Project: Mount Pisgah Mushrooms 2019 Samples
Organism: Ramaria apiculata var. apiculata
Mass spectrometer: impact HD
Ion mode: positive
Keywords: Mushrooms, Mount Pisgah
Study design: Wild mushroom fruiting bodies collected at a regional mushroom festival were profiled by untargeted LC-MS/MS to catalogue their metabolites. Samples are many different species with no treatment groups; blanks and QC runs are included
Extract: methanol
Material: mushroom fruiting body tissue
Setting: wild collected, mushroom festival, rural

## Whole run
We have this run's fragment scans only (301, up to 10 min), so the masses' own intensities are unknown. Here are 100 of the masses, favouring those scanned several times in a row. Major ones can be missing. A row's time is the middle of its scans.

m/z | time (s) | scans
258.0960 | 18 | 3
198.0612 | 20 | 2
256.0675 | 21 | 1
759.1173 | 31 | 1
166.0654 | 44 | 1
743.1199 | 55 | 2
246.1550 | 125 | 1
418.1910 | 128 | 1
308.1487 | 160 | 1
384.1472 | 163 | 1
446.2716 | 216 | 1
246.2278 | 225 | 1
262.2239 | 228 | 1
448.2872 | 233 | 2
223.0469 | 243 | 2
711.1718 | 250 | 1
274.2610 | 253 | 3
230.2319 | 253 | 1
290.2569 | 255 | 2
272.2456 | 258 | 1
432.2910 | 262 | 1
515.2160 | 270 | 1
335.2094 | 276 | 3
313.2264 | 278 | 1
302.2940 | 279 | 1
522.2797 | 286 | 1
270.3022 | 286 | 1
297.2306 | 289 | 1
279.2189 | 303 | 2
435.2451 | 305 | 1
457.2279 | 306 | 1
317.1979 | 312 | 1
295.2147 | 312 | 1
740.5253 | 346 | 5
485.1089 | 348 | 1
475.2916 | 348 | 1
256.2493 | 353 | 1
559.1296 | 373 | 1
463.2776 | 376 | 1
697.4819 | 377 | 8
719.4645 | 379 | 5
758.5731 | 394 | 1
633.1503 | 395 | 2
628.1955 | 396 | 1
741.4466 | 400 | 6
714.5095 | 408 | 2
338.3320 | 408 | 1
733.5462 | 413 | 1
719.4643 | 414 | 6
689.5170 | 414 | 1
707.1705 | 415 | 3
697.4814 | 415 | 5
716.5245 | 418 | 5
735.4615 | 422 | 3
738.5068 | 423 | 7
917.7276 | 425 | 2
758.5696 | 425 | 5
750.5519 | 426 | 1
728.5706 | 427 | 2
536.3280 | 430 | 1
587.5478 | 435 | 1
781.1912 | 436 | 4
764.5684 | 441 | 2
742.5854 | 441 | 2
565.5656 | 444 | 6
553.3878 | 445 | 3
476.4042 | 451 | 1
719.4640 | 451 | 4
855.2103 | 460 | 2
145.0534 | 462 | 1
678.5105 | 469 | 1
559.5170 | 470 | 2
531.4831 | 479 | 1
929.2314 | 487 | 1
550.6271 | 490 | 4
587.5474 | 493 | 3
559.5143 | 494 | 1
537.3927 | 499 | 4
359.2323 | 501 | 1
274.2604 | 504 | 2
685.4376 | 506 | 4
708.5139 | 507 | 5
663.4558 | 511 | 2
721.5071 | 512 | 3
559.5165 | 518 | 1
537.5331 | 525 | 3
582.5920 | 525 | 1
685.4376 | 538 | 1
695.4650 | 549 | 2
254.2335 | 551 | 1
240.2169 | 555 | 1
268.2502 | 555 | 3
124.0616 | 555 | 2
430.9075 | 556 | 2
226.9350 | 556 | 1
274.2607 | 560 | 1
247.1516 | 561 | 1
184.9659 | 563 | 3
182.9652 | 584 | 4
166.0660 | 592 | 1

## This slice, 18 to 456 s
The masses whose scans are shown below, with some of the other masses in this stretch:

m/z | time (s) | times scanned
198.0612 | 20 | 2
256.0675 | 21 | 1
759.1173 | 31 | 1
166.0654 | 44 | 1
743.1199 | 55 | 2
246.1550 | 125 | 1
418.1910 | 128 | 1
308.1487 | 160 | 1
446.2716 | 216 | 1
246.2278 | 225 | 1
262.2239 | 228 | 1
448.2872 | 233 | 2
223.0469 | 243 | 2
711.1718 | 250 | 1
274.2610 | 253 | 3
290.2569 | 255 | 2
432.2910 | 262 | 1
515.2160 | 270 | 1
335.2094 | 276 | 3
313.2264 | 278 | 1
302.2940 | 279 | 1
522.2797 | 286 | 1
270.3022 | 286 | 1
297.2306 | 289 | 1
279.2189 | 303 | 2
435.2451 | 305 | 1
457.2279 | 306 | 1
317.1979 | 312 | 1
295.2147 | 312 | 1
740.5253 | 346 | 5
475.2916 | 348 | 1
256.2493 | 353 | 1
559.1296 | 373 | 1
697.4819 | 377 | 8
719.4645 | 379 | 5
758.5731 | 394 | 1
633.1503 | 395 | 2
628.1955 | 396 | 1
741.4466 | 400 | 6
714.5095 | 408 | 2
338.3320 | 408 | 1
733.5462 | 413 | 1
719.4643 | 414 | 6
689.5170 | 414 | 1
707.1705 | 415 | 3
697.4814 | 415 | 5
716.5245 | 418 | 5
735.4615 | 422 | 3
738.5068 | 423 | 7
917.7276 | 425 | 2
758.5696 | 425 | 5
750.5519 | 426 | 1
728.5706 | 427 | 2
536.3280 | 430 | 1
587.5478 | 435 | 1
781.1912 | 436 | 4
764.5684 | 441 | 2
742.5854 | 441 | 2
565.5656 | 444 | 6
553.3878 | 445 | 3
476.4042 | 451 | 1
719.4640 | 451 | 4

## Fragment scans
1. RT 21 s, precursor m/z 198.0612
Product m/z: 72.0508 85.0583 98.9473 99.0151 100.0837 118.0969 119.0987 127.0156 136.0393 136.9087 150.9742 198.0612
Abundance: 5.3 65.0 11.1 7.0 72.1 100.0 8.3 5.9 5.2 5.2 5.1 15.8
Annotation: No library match. No formula scored well. Neutral losses: H3PO4 to 100.0837. Fragments with one fitting formula: 118.0969 C4H12N3O+.

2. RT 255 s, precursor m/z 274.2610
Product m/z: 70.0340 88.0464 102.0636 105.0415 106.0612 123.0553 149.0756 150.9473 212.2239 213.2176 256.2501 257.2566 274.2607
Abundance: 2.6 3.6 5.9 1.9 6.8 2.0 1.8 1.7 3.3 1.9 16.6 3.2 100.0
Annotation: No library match. No formula scored well. Neutral losses: H2O to 256.2501.

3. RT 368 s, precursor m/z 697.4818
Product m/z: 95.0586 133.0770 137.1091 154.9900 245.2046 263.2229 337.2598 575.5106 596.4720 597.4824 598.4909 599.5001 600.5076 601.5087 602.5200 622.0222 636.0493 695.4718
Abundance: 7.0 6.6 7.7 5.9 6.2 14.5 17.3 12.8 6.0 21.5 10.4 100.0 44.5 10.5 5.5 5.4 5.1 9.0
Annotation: C39H70O8P+; most likely C39H69O8P as [M+H]+. No structure assigned.

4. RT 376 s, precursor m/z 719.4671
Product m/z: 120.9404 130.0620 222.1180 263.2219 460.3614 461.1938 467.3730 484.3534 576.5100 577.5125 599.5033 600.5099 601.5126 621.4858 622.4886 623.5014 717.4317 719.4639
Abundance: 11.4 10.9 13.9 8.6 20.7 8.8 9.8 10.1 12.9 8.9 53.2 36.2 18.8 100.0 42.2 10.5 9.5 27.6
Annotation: Appears at about the same time as scan 3, and the two masses fit one molecule, C39H69O8P, as [M+H]+ there and [M+Na]+ here. So this ion is probably C39H69NaO8P+.
Peak formulas, by exact mass: m/z 719.4639 C39H69NaO8P+ precursor; m/z 623.5014 C39H68NaO4+ (loss of HO4P); m/z 621.4858 C39H66NaO4+ (loss of H3PO4); m/z 599.5033 C37H68NaO4+; m/z 263.2219 C14H31O4+

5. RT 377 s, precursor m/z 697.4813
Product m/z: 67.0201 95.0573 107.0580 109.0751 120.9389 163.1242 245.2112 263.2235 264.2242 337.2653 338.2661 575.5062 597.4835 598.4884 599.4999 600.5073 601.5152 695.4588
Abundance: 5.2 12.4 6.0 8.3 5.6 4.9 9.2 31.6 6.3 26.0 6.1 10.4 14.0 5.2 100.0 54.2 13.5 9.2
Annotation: Composition C39H70O8P+; not identified further.

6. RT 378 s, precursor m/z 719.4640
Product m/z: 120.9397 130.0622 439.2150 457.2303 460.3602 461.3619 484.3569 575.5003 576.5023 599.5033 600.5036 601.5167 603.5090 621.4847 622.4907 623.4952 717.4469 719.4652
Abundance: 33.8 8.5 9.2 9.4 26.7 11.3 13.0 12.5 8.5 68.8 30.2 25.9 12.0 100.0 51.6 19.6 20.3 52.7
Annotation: Comes out with scan 3, and together they fit one molecule, C39H69O8P, as [M+H]+ there and [M+Na]+ here. The ion is then C39H69NaO8P+.
Peak formulas, by exact mass: m/z 719.4652 C39H69NaO8P+ precursor; m/z 622.4907 C39H67NaO4+•; m/z 621.4847 C39H66NaO4+ (loss of H3PO4); m/z 599.5033 C37H68NaO4+; m/z 484.3569 C31H48O4+•; m/z 457.2303 C21H39NaO7P+

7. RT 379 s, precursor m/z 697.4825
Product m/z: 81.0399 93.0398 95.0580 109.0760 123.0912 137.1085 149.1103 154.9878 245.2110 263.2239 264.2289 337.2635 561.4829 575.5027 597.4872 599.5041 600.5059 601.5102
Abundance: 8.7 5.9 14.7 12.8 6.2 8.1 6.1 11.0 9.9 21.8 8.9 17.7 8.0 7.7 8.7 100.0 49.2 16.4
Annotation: C39H70O8P+; most likely C39H69O8P as [M+H]+. No structure assigned.

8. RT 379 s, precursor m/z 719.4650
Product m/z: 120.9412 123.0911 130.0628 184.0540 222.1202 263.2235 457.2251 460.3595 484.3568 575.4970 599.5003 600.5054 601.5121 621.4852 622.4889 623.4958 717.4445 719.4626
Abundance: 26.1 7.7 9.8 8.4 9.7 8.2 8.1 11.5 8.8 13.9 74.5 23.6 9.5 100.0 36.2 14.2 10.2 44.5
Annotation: Elutes with scan 3, and the two masses fit one molecule, C39H69O8P, as [M+H]+ there and [M+Na]+ here. The ion is then C39H69NaO8P+.
Peak formulas, by exact mass: m/z 719.4626 C39H69NaO8P+ precursor; m/z 621.4852 C39H66NaO4+ (loss of H3PO4); m/z 599.5003 C37H68NaO4+

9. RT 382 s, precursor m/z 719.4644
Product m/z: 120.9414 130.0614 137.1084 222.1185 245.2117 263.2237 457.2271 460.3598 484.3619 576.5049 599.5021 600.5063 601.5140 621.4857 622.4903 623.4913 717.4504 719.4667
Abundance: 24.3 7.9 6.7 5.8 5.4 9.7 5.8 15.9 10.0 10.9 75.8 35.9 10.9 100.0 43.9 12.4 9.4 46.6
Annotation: This mass peaks at the same time as that of scan 3, and together they fit one molecule, C39H69O8P, as [M+H]+ there and [M+Na]+ here. That would make the ion C39H69NaO8P+.
Peak formulas, by exact mass: m/z 719.4667 C39H69NaO8P+ precursor; m/z 621.4857 C39H66NaO4+ (loss of H3PO4); m/z 599.5021 C37H68NaO4+; m/z 245.2117 C14H29O3+

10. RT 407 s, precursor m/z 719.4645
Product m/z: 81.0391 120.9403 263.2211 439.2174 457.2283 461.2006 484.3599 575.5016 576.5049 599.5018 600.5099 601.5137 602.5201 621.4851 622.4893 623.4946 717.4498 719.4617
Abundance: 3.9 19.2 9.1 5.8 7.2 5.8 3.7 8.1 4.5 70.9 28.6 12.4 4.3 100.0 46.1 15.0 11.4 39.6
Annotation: A weak lead: PA 36:4, C39H69O8P, [M+Na]+. Estimated probability 0.50.
Peak formulas, by exact mass: m/z 719.4617 C39H69NaO8P+ precursor; m/z 621.4851 C39H66NaO4+ (loss of H3PO4); m/z 599.5018 C37H68NaO4+; m/z 263.2211 C14H31O4+

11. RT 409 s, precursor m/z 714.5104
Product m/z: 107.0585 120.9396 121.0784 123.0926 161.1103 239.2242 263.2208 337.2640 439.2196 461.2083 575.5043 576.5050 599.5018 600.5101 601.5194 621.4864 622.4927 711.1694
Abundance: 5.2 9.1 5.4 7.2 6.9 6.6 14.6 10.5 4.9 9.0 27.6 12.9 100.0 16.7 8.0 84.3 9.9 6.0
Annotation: A weak lead: PE 34:3, C39H72NO8P, [M+H]+. This scan alone may not settle the call. Estimated probability 0.68.
Peak formulas, by exact mass: m/z 621.4864 C34H70O7P+ (loss of C5H3NO); m/z 600.5101 C35H71NO4P+; m/z 575.5043 C37H67O4+; m/z 263.2208 C14H31O4+

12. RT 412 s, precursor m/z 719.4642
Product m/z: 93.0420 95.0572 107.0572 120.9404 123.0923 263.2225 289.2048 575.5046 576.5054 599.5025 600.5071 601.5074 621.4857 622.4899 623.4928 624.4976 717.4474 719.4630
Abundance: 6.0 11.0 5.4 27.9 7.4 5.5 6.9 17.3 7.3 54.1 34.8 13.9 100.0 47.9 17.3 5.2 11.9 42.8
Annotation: A weak lead: PA 36:4, C39H69O8P, [M+Na]+. Estimated probability 0.50.
Peak formulas, by exact mass: m/z 719.4630 C39H69NaO8P+ precursor; m/z 621.4857 C39H66NaO4+ (loss of H3PO4); m/z 599.5025 C37H68NaO4+; m/z 575.5046 C37H67O4+; m/z 263.2225 C14H31O4+

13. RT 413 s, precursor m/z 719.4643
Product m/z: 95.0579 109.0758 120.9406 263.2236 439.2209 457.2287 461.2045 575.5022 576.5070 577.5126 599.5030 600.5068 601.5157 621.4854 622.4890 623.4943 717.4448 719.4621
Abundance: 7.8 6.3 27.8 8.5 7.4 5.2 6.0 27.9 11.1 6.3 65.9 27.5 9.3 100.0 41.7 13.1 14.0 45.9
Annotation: Ion formula probably C39H69NaO8P+. Estimated probability 0.51.
Peak formulas, by exact mass: m/z 719.4621 C39H69NaO8P+ precursor; m/z 621.4854 C39H66NaO4+ (loss of H3PO4); m/z 599.5030 C37H68NaO4+; m/z 461.2045 C23H35NaO6P+; m/z 439.2209 C21H37NaO6P+

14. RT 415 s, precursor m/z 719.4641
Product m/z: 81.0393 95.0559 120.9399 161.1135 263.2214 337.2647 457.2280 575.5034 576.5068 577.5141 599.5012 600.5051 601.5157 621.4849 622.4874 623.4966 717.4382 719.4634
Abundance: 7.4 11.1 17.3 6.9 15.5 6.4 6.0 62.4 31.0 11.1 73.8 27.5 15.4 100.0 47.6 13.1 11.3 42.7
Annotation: C39H69NaO8P+; most likely C39H69O8P as [M+Na]+. No structure assigned. This scan alone may not settle the call. Estimated probability 0.84.
Peak formulas, by exact mass: m/z 719.4634 C39H69NaO8P+ precursor; m/z 621.4849 C39H66NaO4+ (loss of H3PO4); m/z 599.5012 C37H68NaO4+; m/z 263.2214 C14H31O4+

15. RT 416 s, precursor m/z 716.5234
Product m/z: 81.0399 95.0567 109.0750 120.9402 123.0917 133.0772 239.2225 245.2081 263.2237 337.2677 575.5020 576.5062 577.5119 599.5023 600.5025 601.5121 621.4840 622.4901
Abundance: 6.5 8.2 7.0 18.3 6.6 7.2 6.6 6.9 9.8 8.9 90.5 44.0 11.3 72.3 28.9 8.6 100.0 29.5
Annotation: phosphatidylethanolamine; PE 34:2; C39H74NO8P; [M+H]+.
Peak formulas, by exact mass: m/z 621.4840 C34H70O7P+ (loss of C5H5NO); m/z 575.5020 C37H67O4+

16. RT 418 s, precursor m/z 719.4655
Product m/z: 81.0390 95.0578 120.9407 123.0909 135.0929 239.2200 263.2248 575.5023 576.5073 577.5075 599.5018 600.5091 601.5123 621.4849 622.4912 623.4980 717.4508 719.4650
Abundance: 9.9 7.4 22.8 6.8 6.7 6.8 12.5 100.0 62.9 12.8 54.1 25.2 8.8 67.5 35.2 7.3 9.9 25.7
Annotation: C39H69NaO8P+; most likely C39H69O8P as [M+Na]+. No structure assigned. Estimated probability 0.84. Likely class: Glycerophospholipids. This scan alone may not settle the call.
Peak formulas, by exact mass: m/z 719.4650 C39H69NaO8P+ precursor; m/z 623.4980 C39H68NaO4+ (loss of HO4P); m/z 622.4912 C39H67NaO4+•; m/z 621.4849 C39H66NaO4+ (loss of H3PO4); m/z 599.5018 C37H68NaO4+

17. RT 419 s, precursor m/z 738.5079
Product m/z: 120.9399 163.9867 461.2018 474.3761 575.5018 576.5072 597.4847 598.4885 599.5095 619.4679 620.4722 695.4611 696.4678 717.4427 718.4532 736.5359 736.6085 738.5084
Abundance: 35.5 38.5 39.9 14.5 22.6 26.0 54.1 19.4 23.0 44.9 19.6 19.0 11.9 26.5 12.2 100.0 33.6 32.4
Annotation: Elutes with scan 15, and together they fit one molecule, C39H74NO8P, as [M+H]+ there and [M+Na]+ here. That would make the ion C39H74NNaO8P+.

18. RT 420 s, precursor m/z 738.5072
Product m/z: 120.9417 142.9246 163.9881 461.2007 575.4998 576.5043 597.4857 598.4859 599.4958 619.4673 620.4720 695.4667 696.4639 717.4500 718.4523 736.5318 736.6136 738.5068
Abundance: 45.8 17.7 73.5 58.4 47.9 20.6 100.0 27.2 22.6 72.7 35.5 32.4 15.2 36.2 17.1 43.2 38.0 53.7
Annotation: Elutes with scan 15, and the two masses fit one molecule, C39H74NO8P, as [M+H]+ there and [M+Na]+ here. From this scan alone: Ion formula probably C41H73NO8P+. This scan alone may not settle the call.

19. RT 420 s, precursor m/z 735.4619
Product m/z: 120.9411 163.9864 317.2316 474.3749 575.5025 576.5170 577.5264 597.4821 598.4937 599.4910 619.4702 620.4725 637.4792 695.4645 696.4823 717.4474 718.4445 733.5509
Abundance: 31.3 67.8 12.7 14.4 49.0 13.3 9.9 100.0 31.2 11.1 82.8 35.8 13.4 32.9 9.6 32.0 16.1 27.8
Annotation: Ion formula probably C39H69NaO9P+. This scan alone may not settle the call. Estimated probability 0.64.
Peak formulas, by exact mass: m/z 717.4474 C39H67NaO8P+ (loss of H2O); m/z 637.4792 C39H66NaO5+ (loss of H3PO4); m/z 598.4937 C37H67NaO4+•; m/z 597.4821 C37H66NaO4+; m/z 317.2316 C17H33O5+

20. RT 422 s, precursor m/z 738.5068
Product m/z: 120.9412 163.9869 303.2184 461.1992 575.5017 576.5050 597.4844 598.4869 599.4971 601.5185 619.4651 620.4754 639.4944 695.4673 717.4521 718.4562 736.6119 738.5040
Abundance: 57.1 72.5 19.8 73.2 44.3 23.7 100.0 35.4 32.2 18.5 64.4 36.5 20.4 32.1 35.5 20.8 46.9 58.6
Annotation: Elutes with scan 15, and the two masses fit one molecule, C39H74NO8P, as [M+H]+ there and [M+Na]+ here. Likely the lipid PE 34:2 (C39H74NO8P, [M+Na]+). This ion alone may not settle the call. Estimated probability 0.79.
Peak formulas, by exact mass: m/z 738.5040 C39H74NNaO8P+ precursor; m/z 620.4754 C35H68NNaO4P+; m/z 619.4651 C32H69NaO7P+; m/z 601.5185 C37H70NaO4+; m/z 597.4844 C37H66NaO4+

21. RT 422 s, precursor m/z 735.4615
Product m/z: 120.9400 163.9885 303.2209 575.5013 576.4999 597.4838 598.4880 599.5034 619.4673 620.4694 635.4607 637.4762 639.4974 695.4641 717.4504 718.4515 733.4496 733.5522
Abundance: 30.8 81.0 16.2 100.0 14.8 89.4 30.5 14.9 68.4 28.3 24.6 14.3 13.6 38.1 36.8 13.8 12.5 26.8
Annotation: Ion formula probably C39H69NaO9P+. This scan alone may not settle the call.

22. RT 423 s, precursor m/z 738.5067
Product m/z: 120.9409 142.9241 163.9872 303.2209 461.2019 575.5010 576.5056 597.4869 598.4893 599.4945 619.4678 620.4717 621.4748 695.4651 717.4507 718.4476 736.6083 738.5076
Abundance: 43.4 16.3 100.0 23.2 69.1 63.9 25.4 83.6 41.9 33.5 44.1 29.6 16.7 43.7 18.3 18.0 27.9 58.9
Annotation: Appears at about the same time as scan 15, and the two masses fit one molecule, C39H74NO8P, as [M+H]+ there and [M+Na]+ here. Likely the lipid PE 34:2 (C39H74NO8P, [M+Na]+). This ion alone may not settle the call. Estimated probability 0.78.
Peak formulas, by exact mass: m/z 738.5076 C39H74NNaO8P+ precursor; m/z 695.4651 C37H69NaO8P+ (loss of C2H5N)

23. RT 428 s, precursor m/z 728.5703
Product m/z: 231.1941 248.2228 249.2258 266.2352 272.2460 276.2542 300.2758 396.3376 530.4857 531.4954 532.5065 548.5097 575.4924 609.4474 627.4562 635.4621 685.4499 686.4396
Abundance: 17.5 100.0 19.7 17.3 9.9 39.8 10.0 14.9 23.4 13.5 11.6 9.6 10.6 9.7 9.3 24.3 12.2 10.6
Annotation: Likely the lipid HexCer 35:2;O3 (C41H77NO9, [M+H]+). This scan alone may not settle the call. Estimated probability 0.71.
Peak formulas, by exact mass: m/z 575.4924 C36H65NO4+•; m/z 532.5065 C35H66NO2+; m/z 531.4954 C32H67O5+; m/z 530.4857 C39H62+•; m/z 396.3376 C28H44O+•; m/z 276.2542 C15H34NO3+; m/z 248.2228 C13H30NO3+

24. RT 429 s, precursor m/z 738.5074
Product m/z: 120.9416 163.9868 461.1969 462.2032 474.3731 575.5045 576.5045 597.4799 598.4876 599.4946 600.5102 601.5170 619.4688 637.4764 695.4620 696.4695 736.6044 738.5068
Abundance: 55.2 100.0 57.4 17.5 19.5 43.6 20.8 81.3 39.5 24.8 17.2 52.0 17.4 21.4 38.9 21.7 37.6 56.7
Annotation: This mass peaks at the same time as that of scan 15, and the two masses fit one molecule, C39H74NO8P, as [M+H]+ there and [M+Na]+ here. Without that clue: Ion formula probably C41H73NO8P+. This scan alone may not settle the call. Estimated probability 0.74.
Peak formulas, by exact mass: m/z 738.5068 C41H73NO8P+ precursor; m/z 696.4695 C39H69O8P+•; m/z 695.4620 C39H68O8P+ (loss of C2H5N); m/z 619.4688 C34H68O7P+; m/z 601.5170 C39H69O4+; m/z 575.5045 C37H67O4+; m/z 474.3731 C26H53NO4P+

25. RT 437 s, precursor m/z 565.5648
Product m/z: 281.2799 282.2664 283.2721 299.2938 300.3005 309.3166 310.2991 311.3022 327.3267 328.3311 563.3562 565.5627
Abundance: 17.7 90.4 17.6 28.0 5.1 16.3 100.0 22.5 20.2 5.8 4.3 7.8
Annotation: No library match. Candidate ion formulas, none certain: C36H73N2O2+ 0.11.

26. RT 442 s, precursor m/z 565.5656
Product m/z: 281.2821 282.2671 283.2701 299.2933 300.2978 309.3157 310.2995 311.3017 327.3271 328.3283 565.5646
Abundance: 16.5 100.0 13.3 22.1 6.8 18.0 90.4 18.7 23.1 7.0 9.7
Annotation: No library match. Candidate ion formulas, none certain: C36H73N2O2+ 0.17.

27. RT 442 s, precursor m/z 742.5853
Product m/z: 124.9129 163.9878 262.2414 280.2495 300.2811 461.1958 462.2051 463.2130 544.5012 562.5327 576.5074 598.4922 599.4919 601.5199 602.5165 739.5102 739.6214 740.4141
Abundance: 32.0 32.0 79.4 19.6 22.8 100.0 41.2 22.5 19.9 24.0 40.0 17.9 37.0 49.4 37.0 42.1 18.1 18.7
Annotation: Ion formula probably C42H80NO9+. This scan alone may not settle the call.

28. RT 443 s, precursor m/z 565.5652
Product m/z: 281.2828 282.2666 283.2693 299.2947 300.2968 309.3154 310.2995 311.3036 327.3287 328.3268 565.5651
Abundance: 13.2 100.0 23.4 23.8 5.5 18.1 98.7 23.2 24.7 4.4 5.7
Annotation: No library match. Candidate ion formulas, none certain: C36H73N2O2+ 0.14.

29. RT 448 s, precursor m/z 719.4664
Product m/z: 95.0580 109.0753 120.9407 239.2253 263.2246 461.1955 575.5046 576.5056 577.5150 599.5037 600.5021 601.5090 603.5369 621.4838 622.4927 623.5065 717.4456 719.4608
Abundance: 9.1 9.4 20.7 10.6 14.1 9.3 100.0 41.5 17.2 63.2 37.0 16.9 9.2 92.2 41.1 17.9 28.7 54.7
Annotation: Likely the lipid PA 36:4 (C39H69O8P, [M+Na]+). This scan alone may not settle the call. Estimated probability 0.76.
Peak formulas, by exact mass: m/z 719.4608 C39H69NaO8P+ precursor; m/z 622.4927 C39H67NaO4+•; m/z 621.4838 C39H66NaO4+ (loss of H3PO4); m/z 599.5037 C37H68NaO4+; m/z 575.5046 C37H67O4+

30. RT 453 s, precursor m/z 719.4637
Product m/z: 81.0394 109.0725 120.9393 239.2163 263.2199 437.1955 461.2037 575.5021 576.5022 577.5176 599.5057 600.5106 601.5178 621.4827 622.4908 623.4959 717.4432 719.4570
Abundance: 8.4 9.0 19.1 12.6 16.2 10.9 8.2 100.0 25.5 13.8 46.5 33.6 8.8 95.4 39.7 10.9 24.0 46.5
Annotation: Ion formula probably C39H69NaO8P+. This scan alone may not settle the call.

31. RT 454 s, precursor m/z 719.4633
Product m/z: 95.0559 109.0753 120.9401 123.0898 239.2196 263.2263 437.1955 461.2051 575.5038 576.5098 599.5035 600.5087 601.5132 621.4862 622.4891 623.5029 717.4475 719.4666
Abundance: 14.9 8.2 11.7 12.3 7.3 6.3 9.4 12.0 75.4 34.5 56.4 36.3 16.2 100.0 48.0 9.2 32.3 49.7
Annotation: Likely the lipid PA 36:4 (C39H69O8P, [M+Na]+). This scan alone may not settle the call. Estimated probability 0.77.
Peak formulas, by exact mass: m/z 719.4666 C39H69NaO8P+ precursor; m/z 623.5029 C39H68NaO4+ (loss of HO4P); m/z 621.4862 C39H66NaO4+ (loss of H3PO4); m/z 599.5035 C37H68NaO4+; m/z 461.2051 C23H35NaO6P+

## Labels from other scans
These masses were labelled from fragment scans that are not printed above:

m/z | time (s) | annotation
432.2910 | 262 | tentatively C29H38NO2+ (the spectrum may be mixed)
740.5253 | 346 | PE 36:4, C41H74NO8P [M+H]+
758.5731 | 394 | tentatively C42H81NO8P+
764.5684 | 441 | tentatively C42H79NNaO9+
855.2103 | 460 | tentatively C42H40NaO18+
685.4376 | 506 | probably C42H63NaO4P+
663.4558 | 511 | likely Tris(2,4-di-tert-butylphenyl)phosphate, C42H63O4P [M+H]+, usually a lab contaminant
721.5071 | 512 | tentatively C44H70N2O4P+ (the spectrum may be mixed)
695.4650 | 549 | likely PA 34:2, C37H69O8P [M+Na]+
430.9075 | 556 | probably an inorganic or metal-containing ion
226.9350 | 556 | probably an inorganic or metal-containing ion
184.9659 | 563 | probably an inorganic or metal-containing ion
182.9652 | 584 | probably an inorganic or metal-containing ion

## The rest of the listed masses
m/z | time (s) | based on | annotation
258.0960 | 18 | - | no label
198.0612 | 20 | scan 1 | no label
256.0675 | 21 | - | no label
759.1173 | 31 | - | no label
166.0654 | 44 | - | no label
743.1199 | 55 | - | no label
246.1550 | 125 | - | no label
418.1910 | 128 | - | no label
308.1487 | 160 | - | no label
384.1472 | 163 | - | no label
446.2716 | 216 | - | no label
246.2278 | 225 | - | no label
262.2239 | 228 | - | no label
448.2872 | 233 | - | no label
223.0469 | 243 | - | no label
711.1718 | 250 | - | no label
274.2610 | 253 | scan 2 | no label
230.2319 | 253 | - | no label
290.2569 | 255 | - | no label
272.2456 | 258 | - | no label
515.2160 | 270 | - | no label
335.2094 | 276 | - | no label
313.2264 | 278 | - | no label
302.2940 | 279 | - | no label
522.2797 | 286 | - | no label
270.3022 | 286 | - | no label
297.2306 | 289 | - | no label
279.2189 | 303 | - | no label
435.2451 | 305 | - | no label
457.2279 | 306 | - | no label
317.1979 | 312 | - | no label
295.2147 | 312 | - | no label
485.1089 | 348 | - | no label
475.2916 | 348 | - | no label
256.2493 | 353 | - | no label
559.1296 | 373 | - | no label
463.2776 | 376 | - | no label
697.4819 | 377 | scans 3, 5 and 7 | probably C39H69O8P [M+H]+
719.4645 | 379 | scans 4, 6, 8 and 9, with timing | probably [M+Na]+ of the molecule that gives 697.4819 (C39H69O8P)
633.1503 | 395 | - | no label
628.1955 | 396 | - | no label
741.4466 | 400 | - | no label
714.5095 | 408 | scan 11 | tentatively PE 34:3, C39H72NO8P [M+H]+
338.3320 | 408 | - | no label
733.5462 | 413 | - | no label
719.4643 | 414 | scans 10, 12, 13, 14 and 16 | tentatively PA 36:4, C39H69O8P [M+Na]+
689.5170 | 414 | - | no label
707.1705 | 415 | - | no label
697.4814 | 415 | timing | probably [M+H]+ of the molecule that gives 719.4643 (tentatively PA 36:4)
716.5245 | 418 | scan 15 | PE 34:2, C39H74NO8P [M+H]+
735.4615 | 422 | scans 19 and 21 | tentatively C39H69NaO9P+
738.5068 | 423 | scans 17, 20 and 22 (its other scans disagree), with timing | probably [M+Na]+ of the molecule that gives 716.5245 (PE 34:2)
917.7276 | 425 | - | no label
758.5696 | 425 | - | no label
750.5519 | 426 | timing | probably [M+Na]+ of the molecule that gives 728.5706 (likely HexCer 35:2;O3)
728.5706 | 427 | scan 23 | likely HexCer 35:2;O3, C41H77NO9 [M+H]+
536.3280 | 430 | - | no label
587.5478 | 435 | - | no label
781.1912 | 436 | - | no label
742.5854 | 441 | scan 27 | tentatively C42H80NO9+
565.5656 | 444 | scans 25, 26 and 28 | no label
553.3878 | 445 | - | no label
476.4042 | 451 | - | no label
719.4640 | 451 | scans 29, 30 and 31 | likely PA 36:4, C39H69O8P [M+Na]+
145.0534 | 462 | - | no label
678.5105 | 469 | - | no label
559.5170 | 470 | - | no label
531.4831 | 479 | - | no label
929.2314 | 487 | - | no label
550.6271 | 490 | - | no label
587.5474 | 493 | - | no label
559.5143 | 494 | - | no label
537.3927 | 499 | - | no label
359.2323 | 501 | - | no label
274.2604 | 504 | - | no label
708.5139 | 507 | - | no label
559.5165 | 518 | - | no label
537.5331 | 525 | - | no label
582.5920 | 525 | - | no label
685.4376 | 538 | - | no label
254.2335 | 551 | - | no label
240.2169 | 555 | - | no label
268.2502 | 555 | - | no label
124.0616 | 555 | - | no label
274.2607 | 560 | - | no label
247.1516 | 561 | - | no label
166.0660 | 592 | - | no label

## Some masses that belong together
- At 377 s, 2 masses probably come from one molecule, C39H69O8P: 697.4819 [M+H]+ and 719.4645 [M+Na]+.
- At 414 s, 2 masses probably come from one molecule, tentatively PA 36:4 (C39H69O8P): 719.4643 [M+Na]+ and 697.4814 [M+H]+.
- At 418 s, 2 masses probably come from one molecule, PE 34:2 (C39H74NO8P): 716.5245 [M+H]+ and 738.5068 [M+Na]+.
- At 427 s, 2 masses probably come from one molecule, likely HexCer 35:2;O3 (C41H77NO9): 728.5706 [M+H]+ and 750.5519 [M+Na]+.